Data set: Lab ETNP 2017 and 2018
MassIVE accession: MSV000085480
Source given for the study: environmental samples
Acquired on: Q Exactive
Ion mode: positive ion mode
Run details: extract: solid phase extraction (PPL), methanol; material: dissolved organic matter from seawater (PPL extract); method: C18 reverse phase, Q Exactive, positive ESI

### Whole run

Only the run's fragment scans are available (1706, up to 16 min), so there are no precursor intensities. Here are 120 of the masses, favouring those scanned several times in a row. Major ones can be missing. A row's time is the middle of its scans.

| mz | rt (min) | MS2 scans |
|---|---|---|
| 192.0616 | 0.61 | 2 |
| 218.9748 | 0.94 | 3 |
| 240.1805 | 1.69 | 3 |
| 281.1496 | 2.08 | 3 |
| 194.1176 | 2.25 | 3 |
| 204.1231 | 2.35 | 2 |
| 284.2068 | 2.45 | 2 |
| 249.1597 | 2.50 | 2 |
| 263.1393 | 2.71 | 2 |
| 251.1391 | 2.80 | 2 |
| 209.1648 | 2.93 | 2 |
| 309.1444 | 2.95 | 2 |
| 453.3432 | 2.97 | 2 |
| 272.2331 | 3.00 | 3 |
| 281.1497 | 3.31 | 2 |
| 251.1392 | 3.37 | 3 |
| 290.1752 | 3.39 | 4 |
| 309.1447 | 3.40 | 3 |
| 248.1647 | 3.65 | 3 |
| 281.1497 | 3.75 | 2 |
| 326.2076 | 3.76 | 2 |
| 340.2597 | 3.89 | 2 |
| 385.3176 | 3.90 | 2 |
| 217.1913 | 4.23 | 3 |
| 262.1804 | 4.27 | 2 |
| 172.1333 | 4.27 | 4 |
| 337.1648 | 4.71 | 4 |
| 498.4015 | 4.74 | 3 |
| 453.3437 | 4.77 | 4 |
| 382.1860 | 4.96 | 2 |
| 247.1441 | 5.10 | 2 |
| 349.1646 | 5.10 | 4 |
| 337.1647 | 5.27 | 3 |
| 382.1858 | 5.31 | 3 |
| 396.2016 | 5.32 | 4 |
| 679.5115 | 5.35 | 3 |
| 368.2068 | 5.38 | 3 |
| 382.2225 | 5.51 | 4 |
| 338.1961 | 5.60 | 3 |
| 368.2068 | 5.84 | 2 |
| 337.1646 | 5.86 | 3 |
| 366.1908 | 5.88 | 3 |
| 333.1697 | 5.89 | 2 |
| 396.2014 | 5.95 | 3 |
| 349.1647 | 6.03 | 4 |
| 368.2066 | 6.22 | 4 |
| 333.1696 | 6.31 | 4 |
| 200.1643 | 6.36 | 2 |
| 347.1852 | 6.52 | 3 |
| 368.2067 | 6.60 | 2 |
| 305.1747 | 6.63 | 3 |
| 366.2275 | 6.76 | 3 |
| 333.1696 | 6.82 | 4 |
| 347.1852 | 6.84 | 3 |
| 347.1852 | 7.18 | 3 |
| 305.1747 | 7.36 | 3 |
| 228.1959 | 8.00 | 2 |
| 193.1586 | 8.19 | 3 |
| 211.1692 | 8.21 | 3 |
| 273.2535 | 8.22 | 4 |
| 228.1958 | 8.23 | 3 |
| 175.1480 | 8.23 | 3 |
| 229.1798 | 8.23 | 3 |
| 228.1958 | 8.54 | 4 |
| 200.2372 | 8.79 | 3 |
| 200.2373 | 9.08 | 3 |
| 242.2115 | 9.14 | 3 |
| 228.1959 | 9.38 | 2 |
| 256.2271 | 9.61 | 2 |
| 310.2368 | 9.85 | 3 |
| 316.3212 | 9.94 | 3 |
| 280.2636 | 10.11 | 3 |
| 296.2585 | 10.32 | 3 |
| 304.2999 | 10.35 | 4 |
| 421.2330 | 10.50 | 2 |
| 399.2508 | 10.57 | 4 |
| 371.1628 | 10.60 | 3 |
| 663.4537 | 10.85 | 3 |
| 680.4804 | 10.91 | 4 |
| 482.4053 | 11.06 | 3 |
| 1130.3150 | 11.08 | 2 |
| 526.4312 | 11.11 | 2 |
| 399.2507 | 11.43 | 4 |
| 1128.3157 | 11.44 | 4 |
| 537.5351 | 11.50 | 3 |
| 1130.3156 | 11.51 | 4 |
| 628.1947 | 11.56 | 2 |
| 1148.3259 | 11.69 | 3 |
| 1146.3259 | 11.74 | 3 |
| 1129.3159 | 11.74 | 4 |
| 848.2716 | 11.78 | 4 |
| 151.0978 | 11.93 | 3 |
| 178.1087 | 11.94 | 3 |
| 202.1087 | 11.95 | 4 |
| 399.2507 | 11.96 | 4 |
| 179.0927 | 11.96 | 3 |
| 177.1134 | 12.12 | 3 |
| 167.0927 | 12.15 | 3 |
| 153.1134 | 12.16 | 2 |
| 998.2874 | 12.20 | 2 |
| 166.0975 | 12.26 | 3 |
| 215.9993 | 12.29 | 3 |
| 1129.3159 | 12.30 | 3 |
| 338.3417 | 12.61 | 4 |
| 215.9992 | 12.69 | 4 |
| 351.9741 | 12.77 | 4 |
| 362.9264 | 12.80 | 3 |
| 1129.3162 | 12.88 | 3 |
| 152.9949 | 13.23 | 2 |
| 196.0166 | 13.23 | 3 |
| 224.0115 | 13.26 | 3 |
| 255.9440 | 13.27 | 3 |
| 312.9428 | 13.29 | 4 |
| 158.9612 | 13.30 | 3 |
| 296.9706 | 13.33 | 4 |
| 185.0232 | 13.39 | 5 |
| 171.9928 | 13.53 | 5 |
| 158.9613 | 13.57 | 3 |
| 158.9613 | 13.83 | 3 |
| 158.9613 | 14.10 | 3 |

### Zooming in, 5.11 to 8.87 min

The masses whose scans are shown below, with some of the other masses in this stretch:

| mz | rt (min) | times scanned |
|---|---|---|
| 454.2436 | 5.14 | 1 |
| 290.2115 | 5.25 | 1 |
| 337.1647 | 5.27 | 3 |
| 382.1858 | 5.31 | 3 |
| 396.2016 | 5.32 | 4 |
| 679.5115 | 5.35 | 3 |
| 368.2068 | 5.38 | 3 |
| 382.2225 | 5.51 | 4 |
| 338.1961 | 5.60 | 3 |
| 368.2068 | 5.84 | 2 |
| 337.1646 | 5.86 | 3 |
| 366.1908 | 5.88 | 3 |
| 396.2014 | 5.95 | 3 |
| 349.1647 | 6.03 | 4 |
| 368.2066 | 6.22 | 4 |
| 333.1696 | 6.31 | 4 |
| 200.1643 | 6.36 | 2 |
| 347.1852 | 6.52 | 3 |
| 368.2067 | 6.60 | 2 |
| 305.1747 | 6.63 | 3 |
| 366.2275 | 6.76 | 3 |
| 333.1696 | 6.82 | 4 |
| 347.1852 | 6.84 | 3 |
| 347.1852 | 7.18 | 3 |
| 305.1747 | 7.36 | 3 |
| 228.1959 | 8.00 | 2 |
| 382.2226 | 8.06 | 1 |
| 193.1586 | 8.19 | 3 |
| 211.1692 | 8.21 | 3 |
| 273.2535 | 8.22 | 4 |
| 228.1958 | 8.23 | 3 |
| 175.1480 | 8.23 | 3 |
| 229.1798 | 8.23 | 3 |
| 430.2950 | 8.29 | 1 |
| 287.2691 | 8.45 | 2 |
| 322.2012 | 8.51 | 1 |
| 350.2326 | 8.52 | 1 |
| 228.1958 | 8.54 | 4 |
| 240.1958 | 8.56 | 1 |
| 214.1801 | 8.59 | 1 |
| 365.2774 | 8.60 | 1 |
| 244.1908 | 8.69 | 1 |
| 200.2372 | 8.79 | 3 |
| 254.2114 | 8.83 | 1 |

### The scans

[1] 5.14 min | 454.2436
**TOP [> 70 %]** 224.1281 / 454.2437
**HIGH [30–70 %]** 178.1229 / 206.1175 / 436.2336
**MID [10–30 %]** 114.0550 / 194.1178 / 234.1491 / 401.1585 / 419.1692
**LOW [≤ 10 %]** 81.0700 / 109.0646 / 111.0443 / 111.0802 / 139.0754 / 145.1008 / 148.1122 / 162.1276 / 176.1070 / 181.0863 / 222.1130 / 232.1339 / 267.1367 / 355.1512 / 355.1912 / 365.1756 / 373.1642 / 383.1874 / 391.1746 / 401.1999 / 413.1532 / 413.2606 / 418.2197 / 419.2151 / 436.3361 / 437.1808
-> Composition C23H36NO8+; not identified further. Estimated probability 0.93.
Assigned peaks: 81.0700 C6H9+; 109.0646 C7H9O+; 111.0443 C6H7O2+; 111.0802 C7H11O+; 114.0550 C5H8NO2+; 139.0754 C8H11O2+; 145.1008 C11H13+; 148.1122 C10H14N+; 162.1276 C11H16N+; 176.1070 C11H14NO+; 178.1229 C11H16NO+; 181.0863 C10H13O3+; 194.1178 C11H16NO2+; 206.1175 C12H16NO2+; 222.1130 C12H16NO3+; 224.1281 C12H18NO3+; 232.1339 C14H18NO2+; 234.1491 C14H20NO2+; 355.1912 C22H27O4+; 365.1756 C23H25O4+; 373.1642 C21H25O6+; 391.1746 C21H27O7+; 436.2336 C23H34NO7+ (H2O lost); 454.2437 precursor

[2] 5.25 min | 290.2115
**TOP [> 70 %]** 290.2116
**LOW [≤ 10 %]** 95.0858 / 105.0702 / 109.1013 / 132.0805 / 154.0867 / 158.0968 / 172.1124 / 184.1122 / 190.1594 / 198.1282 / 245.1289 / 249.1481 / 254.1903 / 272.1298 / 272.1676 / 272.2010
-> Composition C18H28NO2+; not identified further. Estimated probability 0.99.
Assigned peaks: 95.0858 C7H11+ (C11H17NO2 lost); 105.0702 C8H9+ (C10H19NO2 lost); 109.1013 C8H13+ (C10H15NO2 lost); 132.0805 C9H10N+ (C9H18O2 lost); 154.0867 C8H12NO2+ (C10H16 lost); 158.0968 C11H12N+ (C7H16O2 lost); 172.1124 C12H14N+ (C6H14O2 lost); 190.1594 C13H20N+ (C5H8O2 lost); 254.1903 C18H24N+ (2 H2O lost); 272.2010 C18H26NO+ (H2O lost); 290.2116 precursor

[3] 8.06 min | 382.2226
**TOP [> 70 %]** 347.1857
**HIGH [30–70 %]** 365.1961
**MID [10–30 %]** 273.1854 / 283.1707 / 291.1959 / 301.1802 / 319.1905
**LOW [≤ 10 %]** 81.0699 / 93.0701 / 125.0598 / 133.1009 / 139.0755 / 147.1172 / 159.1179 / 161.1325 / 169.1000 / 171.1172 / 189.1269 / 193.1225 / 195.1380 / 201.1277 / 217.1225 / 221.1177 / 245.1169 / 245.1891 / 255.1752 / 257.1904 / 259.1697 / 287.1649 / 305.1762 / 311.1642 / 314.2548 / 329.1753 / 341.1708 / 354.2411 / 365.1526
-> Likely formula C20H28O6 ([M+NH4]+, ion C20H32NO6+). Estimated probability 0.98.
Assigned peaks: 81.0699 C6H9+; 125.0598 C7H9O2+; 133.1009 C10H13+; 139.0755 C8H11O2+; 147.1172 C11H15+; 161.1325 C12H17+; 193.1225 C12H17O2+ (C8H15NO4 lost); 195.1380 C12H19O2+ (C8H13NO4 lost); 217.1225 C14H17O2+ (C6H15NO4 lost); 273.1854 C18H25O2+ (C2H7NO4 lost); 291.1959 C18H27O3+ (C2H5NO3 lost); 301.1802 C19H25O3+; 319.1905 C19H27O4+ (CH5NO2 lost); 329.1753 C20H25O4+ (2 H2O + NH3 lost); 347.1857 C20H27O5+ (H2O + NH3 lost); 365.1961 C20H29O6+ (NH3 lost)

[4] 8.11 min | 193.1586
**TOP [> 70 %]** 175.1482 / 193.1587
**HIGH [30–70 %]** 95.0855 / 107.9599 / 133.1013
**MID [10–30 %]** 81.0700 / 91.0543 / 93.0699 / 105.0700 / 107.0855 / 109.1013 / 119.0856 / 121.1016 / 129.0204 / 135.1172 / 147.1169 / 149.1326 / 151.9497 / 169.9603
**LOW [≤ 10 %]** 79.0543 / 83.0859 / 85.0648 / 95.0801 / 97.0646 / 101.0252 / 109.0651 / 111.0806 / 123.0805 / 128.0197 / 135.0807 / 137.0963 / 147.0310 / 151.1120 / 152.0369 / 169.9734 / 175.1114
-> Composition C13H21O+; not identified further. Possibly formed in the source. Estimated probability 1.00.
Assigned peaks: 79.0543 C6H7+ (C7H14O lost); 81.0700 C6H9+ (C7H12O lost); 83.0859 C6H11+ (C7H10O lost); 85.0648 C5H9O+ (C8H12 lost); 91.0543 C7H7+ (C6H14O lost); 93.0699 C7H9+ (C6H12O lost); 95.0855 C7H11+ (C6H10O lost); 97.0646 C6H9O+ (C7H12 lost); 105.0700 C8H9+ (C5H12O lost); 107.0855 C8H11+ (C5H10O lost); 109.0651 C7H9O+ (C6H12 lost); 109.1013 C8H13+ (C5H8O lost); 111.0806 C7H11O+ (C6H10 lost); 119.0856 C9H11+ (C4H10O lost); 121.1016 C9H13+ (C4H8O lost); 123.0805 C8H11O+ (C5H10 lost); 133.1013 C10H13+ (C3H8O lost); 135.0807 C9H11O+ (C4H10 lost); 135.1172 C10H15+ (C3H6O lost); 137.0963 C9H13O+ (C4H8 lost); 147.1169 C11H15+ (C2H6O lost); 149.1326 C11H17+ (C2H4O lost); 151.1120 C10H15O+ (C3H6 lost); 175.1482 C13H19+ (H2O lost); 193.1587 precursor

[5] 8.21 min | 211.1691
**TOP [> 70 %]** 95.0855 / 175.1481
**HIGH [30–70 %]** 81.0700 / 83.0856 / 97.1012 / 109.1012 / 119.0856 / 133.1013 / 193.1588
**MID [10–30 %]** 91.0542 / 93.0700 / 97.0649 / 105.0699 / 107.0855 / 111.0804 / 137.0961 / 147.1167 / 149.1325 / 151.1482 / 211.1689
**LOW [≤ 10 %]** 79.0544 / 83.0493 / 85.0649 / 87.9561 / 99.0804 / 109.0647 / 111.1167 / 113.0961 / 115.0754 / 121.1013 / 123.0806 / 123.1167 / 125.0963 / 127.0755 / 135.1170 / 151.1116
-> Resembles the [M+H-H2O]+ spectrum of 3-hydroxylauric acid (CCCCCCCCCC(O)CC(=O)O, m/z 199.1693); the precursor differs by +C. Ion formula C13H23O2+. The scaffold is a hypothesis.
Assigned peaks: 79.0544 C6H7+ (C7H16O2 lost); 81.0700 C6H9+ (C7H14O2 lost); 83.0493 C5H7O+ (C8H16O lost); 83.0856 C6H11+ (C7H12O2 lost); 85.0649 C5H9O+ (C8H14O lost); 91.0542 C7H7+; 93.0700 C7H9+ (C6H14O2 lost); 95.0855 C7H11+ (C6H12O2 lost); 97.0649 C6H9O+ (C7H14O lost); 97.1012 C7H13+ (C6H10O2 lost); 99.0804 C6H11O+ (C7H12O lost); 105.0699 C8H9+; 107.0855 C8H11+ (C5H12O2 lost); 109.0647 C7H9O+ (C6H14O lost); 109.1012 C8H13+ (C5H10O2 lost); 111.0804 C7H11O+ (C6H12O lost); 111.1167 C8H15+ (C5H8O2 lost); 113.0961 C7H13O+ (C6H10O lost); 115.0754 C6H11O2+ (C7H12 lost); 121.1013 C9H13+ (C4H10O2 lost); 123.0806 C8H11O+ (C5H12O lost); 123.1167 C9H15+ (C4H8O2 lost); 125.0963 C8H13O+ (C5H10O lost); 127.0755 C7H11O2+ (C6H12 lost); 133.1013 C10H13+; 135.1170 C10H15+ (C3H8O2 lost); 137.0961 C9H13O+ (C4H10O lost); 147.1167 C11H15+; 149.1325 C11H17+ (C2H6O2 lost); 151.1116 C10H15O+ (C3H8O lost); 151.1482 C11H19+ (C2H4O2 lost); 175.1481 C13H19+ (2 H2O lost); 193.1588 C13H21O+ (H2O lost); 211.1689 precursor

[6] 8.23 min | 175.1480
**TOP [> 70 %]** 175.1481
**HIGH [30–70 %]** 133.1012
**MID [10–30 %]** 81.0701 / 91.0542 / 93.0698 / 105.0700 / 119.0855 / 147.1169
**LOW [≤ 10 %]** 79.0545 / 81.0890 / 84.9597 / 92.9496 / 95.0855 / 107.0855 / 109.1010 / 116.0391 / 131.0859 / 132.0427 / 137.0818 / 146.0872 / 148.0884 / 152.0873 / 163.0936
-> Composition C13H19+; not identified further. Estimated probability 1.00.
Candidates for C13H20O [M+H-H2O]+, with the chance of each: 2,5,5-trimethyl-1,3,6,7-tetrahydronaphthalen-2-ol, CC1(O)CC=C2C(=CCCC2(C)C)C1 (0.12); CC1=CC2=CC(O)CC(C)(C)C2CC1 (in silico) (0.03); something else (0.85)
Assigned peaks: 79.0545 C6H7+ (C7H12 lost); 81.0701 C6H9+ (C7H10 lost); 91.0542 C7H7+ (C6H12 lost); 93.0698 C7H9+ (C6H10 lost); 95.0855 C7H11+ (C6H8 lost); 105.0700 C8H9+ (C5H10 lost); 107.0855 C8H11+ (C5H8 lost); 109.1010 C8H13+ (C5H6 lost); 119.0855 C9H11+ (C4H8 lost); 131.0859 C10H11+ (C3H8 lost); 133.1012 C10H13+ (C3H6 lost); 147.1169 C11H15+ (C2H4 lost); 175.1481 precursor

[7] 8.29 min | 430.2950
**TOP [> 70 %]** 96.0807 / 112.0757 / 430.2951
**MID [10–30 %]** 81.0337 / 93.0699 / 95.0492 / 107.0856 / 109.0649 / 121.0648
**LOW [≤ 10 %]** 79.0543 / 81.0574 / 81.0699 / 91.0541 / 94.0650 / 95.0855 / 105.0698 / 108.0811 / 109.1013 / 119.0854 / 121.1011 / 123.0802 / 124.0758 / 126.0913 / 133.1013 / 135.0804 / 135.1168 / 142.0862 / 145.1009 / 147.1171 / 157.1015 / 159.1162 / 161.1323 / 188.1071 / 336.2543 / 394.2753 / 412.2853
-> Composition C26H40NO4+; not identified further. Estimated probability 1.00.
Assigned peaks: 79.0543 C6H7+; 81.0337 C5H5O+; 81.0699 C6H9+; 91.0541 C7H7+; 93.0699 C7H9+; 94.0650 C6H8N+; 95.0492 C6H7O+; 95.0855 C7H11+; 96.0807 C6H10N+; 105.0698 C8H9+; 107.0856 C8H11+; 108.0811 C7H10N+; 109.0649 C7H9O+; 109.1013 C8H13+; 112.0757 C6H10NO+; 119.0854 C9H11+; 121.0648 C8H9O+; 121.1011 C9H13+; 124.0758 C7H10NO+; 126.0913 C7H12NO+; 133.1013 C10H13+; 135.0804 C9H11O+; 135.1168 C10H15+; 142.0862 C7H12NO2+; 145.1009 C11H13+; 147.1171 C11H15+; 157.1015 C12H13+; 159.1162 C12H15+; 161.1323 C12H17+; 188.1071 C12H14NO+; 336.2543 C20H34NO3+ (C6H6O lost); 394.2753 C26H36NO2+ (2 H2O lost); 412.2853 C26H38NO3+ (H2O lost); 430.2951 precursor

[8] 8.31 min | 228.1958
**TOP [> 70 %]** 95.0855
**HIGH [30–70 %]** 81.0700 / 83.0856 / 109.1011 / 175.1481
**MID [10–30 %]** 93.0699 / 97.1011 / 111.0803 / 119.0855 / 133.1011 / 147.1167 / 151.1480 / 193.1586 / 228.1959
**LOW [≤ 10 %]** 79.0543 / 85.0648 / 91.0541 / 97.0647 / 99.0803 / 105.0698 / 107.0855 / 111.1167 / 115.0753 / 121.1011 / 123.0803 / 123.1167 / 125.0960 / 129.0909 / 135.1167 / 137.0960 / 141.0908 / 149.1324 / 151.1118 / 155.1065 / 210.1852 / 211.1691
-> Composition C13H26NO2+; not identified further. Estimated probability 1.00. Class: Fatty Acyls.
Assigned peaks: 79.0543 C6H7+; 81.0700 C6H9+ (C7H17NO2 lost); 83.0856 C6H11+ (C7H15NO2 lost); 85.0648 C5H9O+ (C8H17NO lost); 91.0541 C7H7+; 93.0699 C7H9+; 95.0855 C7H11+ (C6H15NO2 lost); 97.0647 C6H9O+ (C7H17NO lost); 97.1011 C7H13+ (C6H13NO2 lost); 105.0698 C8H9+; 107.0855 C8H11+; 109.1011 C8H13+ (C5H13NO2 lost); 111.0803 C7H11O+ (C6H15NO lost); 111.1167 C8H15+ (C5H11NO2 lost); 119.0855 C9H11+; 121.1011 C9H13+; 123.0803 C8H11O+; 123.1167 C9H15+ (C4H11NO2 lost); 133.1011 C10H13+; 135.1167 C10H15+; 147.1167 C11H15+; 149.1324 C11H17+; 151.1480 C11H19+ (C2H7NO2 lost); 175.1481 C13H19+ (2 H2O + NH3 lost); 193.1586 C13H21O+ (H2O + NH3 lost); 211.1691 C13H23O2+ (NH3 lost); 228.1959 precursor

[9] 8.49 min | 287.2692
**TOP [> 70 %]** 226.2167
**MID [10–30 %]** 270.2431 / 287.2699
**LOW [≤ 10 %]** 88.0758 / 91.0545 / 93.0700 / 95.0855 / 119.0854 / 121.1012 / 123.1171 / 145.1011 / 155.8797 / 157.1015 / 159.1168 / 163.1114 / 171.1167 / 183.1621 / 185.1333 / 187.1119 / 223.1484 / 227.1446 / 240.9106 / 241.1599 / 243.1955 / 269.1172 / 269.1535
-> Likely formula C16H34N2O2 ([M+H]+, ion C16H35N2O2+). Estimated probability 0.98.
Candidates for C16H34N2O2 [M+H]+, with the chance of each: N-[2-(2-hydroxyethylamino)ethyl]dodecanamide, CCCCCCCCCCCC(=O)NCCNCCO (0.46); something else (0.54)
Assigned peaks: 226.2167 C14H28NO+ (C2H7NO lost); 270.2431 C16H32NO2+ (NH3 lost); 287.2699 precursor

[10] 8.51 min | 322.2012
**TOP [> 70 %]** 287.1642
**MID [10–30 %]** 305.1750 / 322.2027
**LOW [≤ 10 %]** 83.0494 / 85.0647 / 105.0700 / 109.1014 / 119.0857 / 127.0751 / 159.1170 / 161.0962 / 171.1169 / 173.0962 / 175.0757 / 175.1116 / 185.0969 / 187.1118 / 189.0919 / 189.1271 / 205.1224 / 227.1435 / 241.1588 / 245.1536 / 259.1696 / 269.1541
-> Likely formula C18H24O4 ([M+NH4]+, ion C18H28NO4+). Estimated probability 0.99.
Candidates for C18H24O4 [M+NH4]+, with the chance of each: CC1=CC(=O)C(C)(CCC(=O)O)C2C3CC4CC12CC4(C)O3 (0.14); CC(C=CC1(O)C(C)=C(C2CC2)C(=O)CC1(C)C)=CC(=O)O (0.13); C=CCC1=C(C)C(O)(C=CC(C)=CC(=O)O)C(C)(C)CC1=O (0.06); CC12CCC34CC3(CC(=O)O)C(=O)CCC4C1(C)CCC2=O (0.06); something else (0.61)
Assigned peaks: 83.0494 C5H7O+; 119.0857 C9H11+; 187.1118 C13H15O+ (C5H13NO3 lost); 189.1271 C13H17O+ (C5H11NO3 lost); 227.1435 C16H19O+; 241.1588 C17H21O+; 269.1541 C18H21O2+ (2 H2O + NH3 lost); 287.1642 C18H23O3+ (H2O + NH3 lost); 305.1750 C18H25O4+ (NH3 lost); 322.2027 precursor

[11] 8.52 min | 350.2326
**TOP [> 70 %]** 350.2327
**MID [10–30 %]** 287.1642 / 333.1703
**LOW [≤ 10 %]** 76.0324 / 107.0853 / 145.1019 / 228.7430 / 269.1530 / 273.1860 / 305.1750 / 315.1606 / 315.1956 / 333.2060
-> Composition C20H32NO4+; not identified further. This ion alone may not settle the call. Estimated probability 0.91.
Assigned peaks: 107.0853 C8H11+; 145.1019 C11H13+; 269.1530 C18H21O2+; 273.1860 C18H25O2+ (C2H7NO2 lost); 287.1642 C18H23O3+; 305.1750 C18H25O4+ (C2H7N lost); 315.1956 C20H27O3+ (H2O + NH3 lost); 333.2060 C20H29O4+ (NH3 lost); 350.2327 precursor

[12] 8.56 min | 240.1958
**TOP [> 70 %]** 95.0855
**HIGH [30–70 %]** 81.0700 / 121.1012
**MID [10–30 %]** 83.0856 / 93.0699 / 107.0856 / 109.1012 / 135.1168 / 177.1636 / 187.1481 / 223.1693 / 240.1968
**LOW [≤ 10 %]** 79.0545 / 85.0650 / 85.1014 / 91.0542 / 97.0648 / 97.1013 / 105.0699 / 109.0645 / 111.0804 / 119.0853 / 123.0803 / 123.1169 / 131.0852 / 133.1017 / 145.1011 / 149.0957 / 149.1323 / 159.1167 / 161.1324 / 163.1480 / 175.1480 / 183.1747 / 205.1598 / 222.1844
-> Composition C14H26NO2+; not identified further. Estimated probability 0.99.
Assigned peaks: 79.0545 C6H7+ (C8H19NO2 lost); 81.0700 C6H9+ (C8H17NO2 lost); 83.0856 C6H11+ (C8H15NO2 lost); 93.0699 C7H9+ (C7H17NO2 lost); 95.0855 C7H11+ (C7H15NO2 lost); 97.1013 C7H13+ (C7H13NO2 lost); 107.0856 C8H11+ (C6H15NO2 lost); 109.1012 C8H13+ (C6H13NO2 lost); 119.0853 C9H11+; 121.1012 C9H13+ (C5H13NO2 lost); 123.0803 C8H11O+ (C6H15NO lost); 131.0852 C10H11+; 135.1168 C10H15+ (C4H11NO2 lost); 145.1011 C11H13+; 149.1323 C11H17+ (C3H9NO2 lost); 177.1636 C13H21+ (CH5NO2 lost); 183.1747 C12H23O+ (C2H3NO lost); 187.1481 C14H19+ (2 H2O + NH3 lost); 205.1598 C14H21O+ (H2O + NH3 lost); 223.1693 C14H23O2+ (NH3 lost); 240.1968 precursor

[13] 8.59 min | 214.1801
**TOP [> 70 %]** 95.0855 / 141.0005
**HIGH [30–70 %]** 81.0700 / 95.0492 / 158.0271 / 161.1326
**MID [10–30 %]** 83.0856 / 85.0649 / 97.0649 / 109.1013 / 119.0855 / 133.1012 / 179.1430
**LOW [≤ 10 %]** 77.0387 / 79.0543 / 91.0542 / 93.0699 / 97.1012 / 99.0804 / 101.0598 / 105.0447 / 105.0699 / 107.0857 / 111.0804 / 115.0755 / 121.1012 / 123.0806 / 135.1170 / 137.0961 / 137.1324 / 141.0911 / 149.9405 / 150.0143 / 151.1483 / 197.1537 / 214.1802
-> Composition C12H24NO2+; not identified further. Estimated probability 0.91.
Assigned peaks: 79.0543 C6H7+; 81.0700 C6H9+ (C6H15NO2 lost); 83.0856 C6H11+ (C6H13NO2 lost); 85.0649 C5H9O+ (C7H15NO lost); 91.0542 C7H7+; 93.0699 C7H9+; 95.0492 C6H7O+; 95.0855 C7H11+ (C5H13NO2 lost); 97.0649 C6H9O+ (C6H15NO lost); 97.1012 C7H13+ (C5H11NO2 lost); 99.0804 C6H11O+ (C6H13NO lost); 105.0699 C8H9+; 109.1013 C8H13+ (C4H11NO2 lost); 119.0855 C9H11+; 121.1012 C9H13+; 133.1012 C10H13+; 135.1170 C10H15+; 137.1324 C10H17+ (C2H7NO2 lost); 161.1326 C12H17+ (2 H2O + NH3 lost); 179.1430 C12H19O+ (H2O + NH3 lost); 197.1537 C12H21O2+ (NH3 lost); 214.1802 precursor

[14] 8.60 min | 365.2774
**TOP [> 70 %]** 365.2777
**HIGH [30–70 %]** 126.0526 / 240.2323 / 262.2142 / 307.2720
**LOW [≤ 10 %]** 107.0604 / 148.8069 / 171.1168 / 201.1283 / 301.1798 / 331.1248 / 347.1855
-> Lauramidopropyl betaine, CCCCCCCCCCCC(=O)NCCC[N+](C)(C)CC(=O)[O-] or a close isomer (C19H38N2O3, [M+Na]+). Estimated probability 0.94. Class: Carboxylic acids and derivatives.
Assigned peaks: 126.0526 C4H9NNaO2+; 240.2323 C15H30NO+ (C4H8NNaO2 lost); 262.2142 C15H29NNaO+ (C4H9NO2 lost); 307.2720 C17H36N2NaO+ (C2H2O2 lost); 365.2777 precursor

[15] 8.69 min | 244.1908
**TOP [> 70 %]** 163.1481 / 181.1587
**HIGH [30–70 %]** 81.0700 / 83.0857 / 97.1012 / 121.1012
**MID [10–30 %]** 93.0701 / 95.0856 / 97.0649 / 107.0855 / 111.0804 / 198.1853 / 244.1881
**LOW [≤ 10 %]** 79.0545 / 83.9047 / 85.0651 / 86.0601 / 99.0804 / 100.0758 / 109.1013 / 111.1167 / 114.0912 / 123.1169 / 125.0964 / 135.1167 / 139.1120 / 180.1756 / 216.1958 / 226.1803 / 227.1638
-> Composition C13H26NO3+; not identified further. Estimated probability 1.00.
Assigned peaks: 79.0545 C6H7+; 81.0700 C6H9+ (C7H17NO3 lost); 83.0857 C6H11+ (C7H15NO3 lost); 85.0651 C5H9O+ (C8H17NO2 lost); 93.0701 C7H9+; 95.0856 C7H11+ (C6H15NO3 lost); 97.0649 C6H9O+ (C7H17NO2 lost); 97.1012 C7H13+ (C6H13NO3 lost); 99.0804 C6H11O+ (C7H15NO2 lost); 100.0758 C5H10NO+ (C8H16O2 lost); 107.0855 C8H11+; 109.1013 C8H13+ (C5H13NO3 lost); 111.0804 C7H11O+ (C6H15NO2 lost); 111.1167 C8H15+ (C5H11NO3 lost); 121.1012 C9H13+; 123.1169 C9H15+ (C4H11NO3 lost); 125.0964 C8H13O+ (C5H13NO2 lost); 135.1167 C10H15+; 139.1120 C9H15O+ (C4H11NO2 lost); 163.1481 C12H19+; 181.1587 C12H21O+ (CH5NO2 lost); 198.1853 C12H24NO+ (CH2O2 lost); 244.1881 precursor

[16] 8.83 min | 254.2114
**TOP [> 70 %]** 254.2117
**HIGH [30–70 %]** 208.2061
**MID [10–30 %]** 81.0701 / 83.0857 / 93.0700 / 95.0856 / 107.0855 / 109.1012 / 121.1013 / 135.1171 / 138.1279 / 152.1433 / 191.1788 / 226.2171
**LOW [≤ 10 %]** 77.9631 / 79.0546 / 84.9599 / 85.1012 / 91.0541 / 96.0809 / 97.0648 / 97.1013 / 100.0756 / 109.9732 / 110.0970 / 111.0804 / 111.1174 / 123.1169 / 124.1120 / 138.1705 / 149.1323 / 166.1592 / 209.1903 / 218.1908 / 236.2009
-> Composition C15H28NO2+; not identified further. Estimated probability 0.99.
Assigned peaks: 79.0546 C6H7+ (C9H21NO2 lost); 81.0701 C6H9+ (C9H19NO2 lost); 83.0857 C6H11+ (C9H17NO2 lost); 85.1012 C6H13+ (C9H15NO2 lost); 91.0541 C7H7+; 93.0700 C7H9+ (C8H19NO2 lost); 95.0856 C7H11+ (C8H17NO2 lost); 96.0809 C6H10N+ (C9H18O2 lost); 97.0648 C6H9O+ (C9H19NO lost); 97.1013 C7H13+ (C8H15NO2 lost); 100.0756 C5H10NO+ (C10H18O lost); 107.0855 C8H11+ (C7H17NO2 lost); 109.1012 C8H13+ (C7H15NO2 lost); 110.0970 C7H12N+ (C8H16O2 lost); 111.0804 C7H11O+ (C8H17NO lost); 111.1174 C8H15+ (C7H13NO2 lost); 121.1013 C9H13+ (C6H15NO2 lost); 123.1169 C9H15+ (C6H13NO2 lost); 124.1120 C8H14N+ (C7H14O2 lost); 135.1171 C10H15+ (C5H13NO2 lost); 138.1279 C9H16N+ (C6H12O2 lost); 149.1323 C11H17+ (C4H11NO2 lost); 152.1433 C10H18N+ (C5H10O2 lost); 166.1592 C11H20N+ (C4H8O2 lost); 191.1788 C14H23+ (CH5NO2 lost); 208.2061 C14H26N+ (CH2O2 lost); 209.1903 C14H25O+ (CH3NO lost); 218.1908 C15H24N+ (2 H2O lost); 226.2171 C14H28NO+ (CO lost); 236.2009 C15H26NO+ (H2O lost); 254.2117 precursor

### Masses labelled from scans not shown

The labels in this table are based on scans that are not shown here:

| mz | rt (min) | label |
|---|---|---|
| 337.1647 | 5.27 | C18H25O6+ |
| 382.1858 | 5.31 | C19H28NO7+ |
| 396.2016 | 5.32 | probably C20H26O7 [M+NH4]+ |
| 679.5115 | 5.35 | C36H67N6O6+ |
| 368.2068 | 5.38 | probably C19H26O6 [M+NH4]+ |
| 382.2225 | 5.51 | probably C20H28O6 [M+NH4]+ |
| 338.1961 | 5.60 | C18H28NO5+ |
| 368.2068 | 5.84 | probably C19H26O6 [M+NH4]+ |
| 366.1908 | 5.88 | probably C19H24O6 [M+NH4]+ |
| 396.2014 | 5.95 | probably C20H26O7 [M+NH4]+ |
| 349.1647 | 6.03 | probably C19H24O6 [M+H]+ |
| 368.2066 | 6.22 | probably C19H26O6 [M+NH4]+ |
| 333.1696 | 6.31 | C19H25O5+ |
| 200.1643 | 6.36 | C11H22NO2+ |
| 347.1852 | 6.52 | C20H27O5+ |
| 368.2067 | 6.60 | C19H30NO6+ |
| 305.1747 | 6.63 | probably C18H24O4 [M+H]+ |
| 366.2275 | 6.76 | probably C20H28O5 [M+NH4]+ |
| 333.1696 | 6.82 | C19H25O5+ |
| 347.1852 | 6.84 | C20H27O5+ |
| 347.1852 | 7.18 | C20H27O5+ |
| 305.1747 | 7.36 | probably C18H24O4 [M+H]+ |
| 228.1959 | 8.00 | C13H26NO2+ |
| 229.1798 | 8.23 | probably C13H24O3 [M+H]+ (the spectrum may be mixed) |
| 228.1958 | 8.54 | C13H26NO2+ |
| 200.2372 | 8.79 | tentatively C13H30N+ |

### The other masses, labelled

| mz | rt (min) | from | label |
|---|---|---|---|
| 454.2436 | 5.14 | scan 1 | C23H36NO8+ |
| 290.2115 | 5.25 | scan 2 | C18H28NO2+ |
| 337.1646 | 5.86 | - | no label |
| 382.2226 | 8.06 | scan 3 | probably C20H28O6 [M+NH4]+ |
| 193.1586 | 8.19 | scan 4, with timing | probably [M+H-2H2O]+ of the molecule that gives 229.1798 (C13H24O3) |
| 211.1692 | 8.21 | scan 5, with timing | probably [M+H-H2O]+ of the molecule that gives 229.1798 (C13H24O3) |
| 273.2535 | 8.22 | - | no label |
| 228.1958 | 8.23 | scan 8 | C13H26NO2+ |
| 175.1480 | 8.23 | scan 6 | C13H19+ |
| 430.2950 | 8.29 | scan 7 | C26H40NO4+ |
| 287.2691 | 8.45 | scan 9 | probably C16H34N2O2 [M+H]+ |
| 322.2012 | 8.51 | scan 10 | probably C18H24O4 [M+NH4]+ |
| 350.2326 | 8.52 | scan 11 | probably C20H32NO4+ |
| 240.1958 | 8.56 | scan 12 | C14H26NO2+ |
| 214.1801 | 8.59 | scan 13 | C12H24NO2+ |
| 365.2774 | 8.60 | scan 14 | Lauramidopropyl betaine or an isomer, C19H38N2O3 [M+Na]+, usually a lab contaminant |
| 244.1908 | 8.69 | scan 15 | C13H26NO3+ |
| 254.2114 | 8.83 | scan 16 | C15H28NO2+ |

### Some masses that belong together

- At 8.23 min, 3 masses probably come from one molecule, C13H24O3: 229.1798 [M+H]+, 211.1692 [M+H-H2O]+ and 193.1586 [M+H-2H2O]+.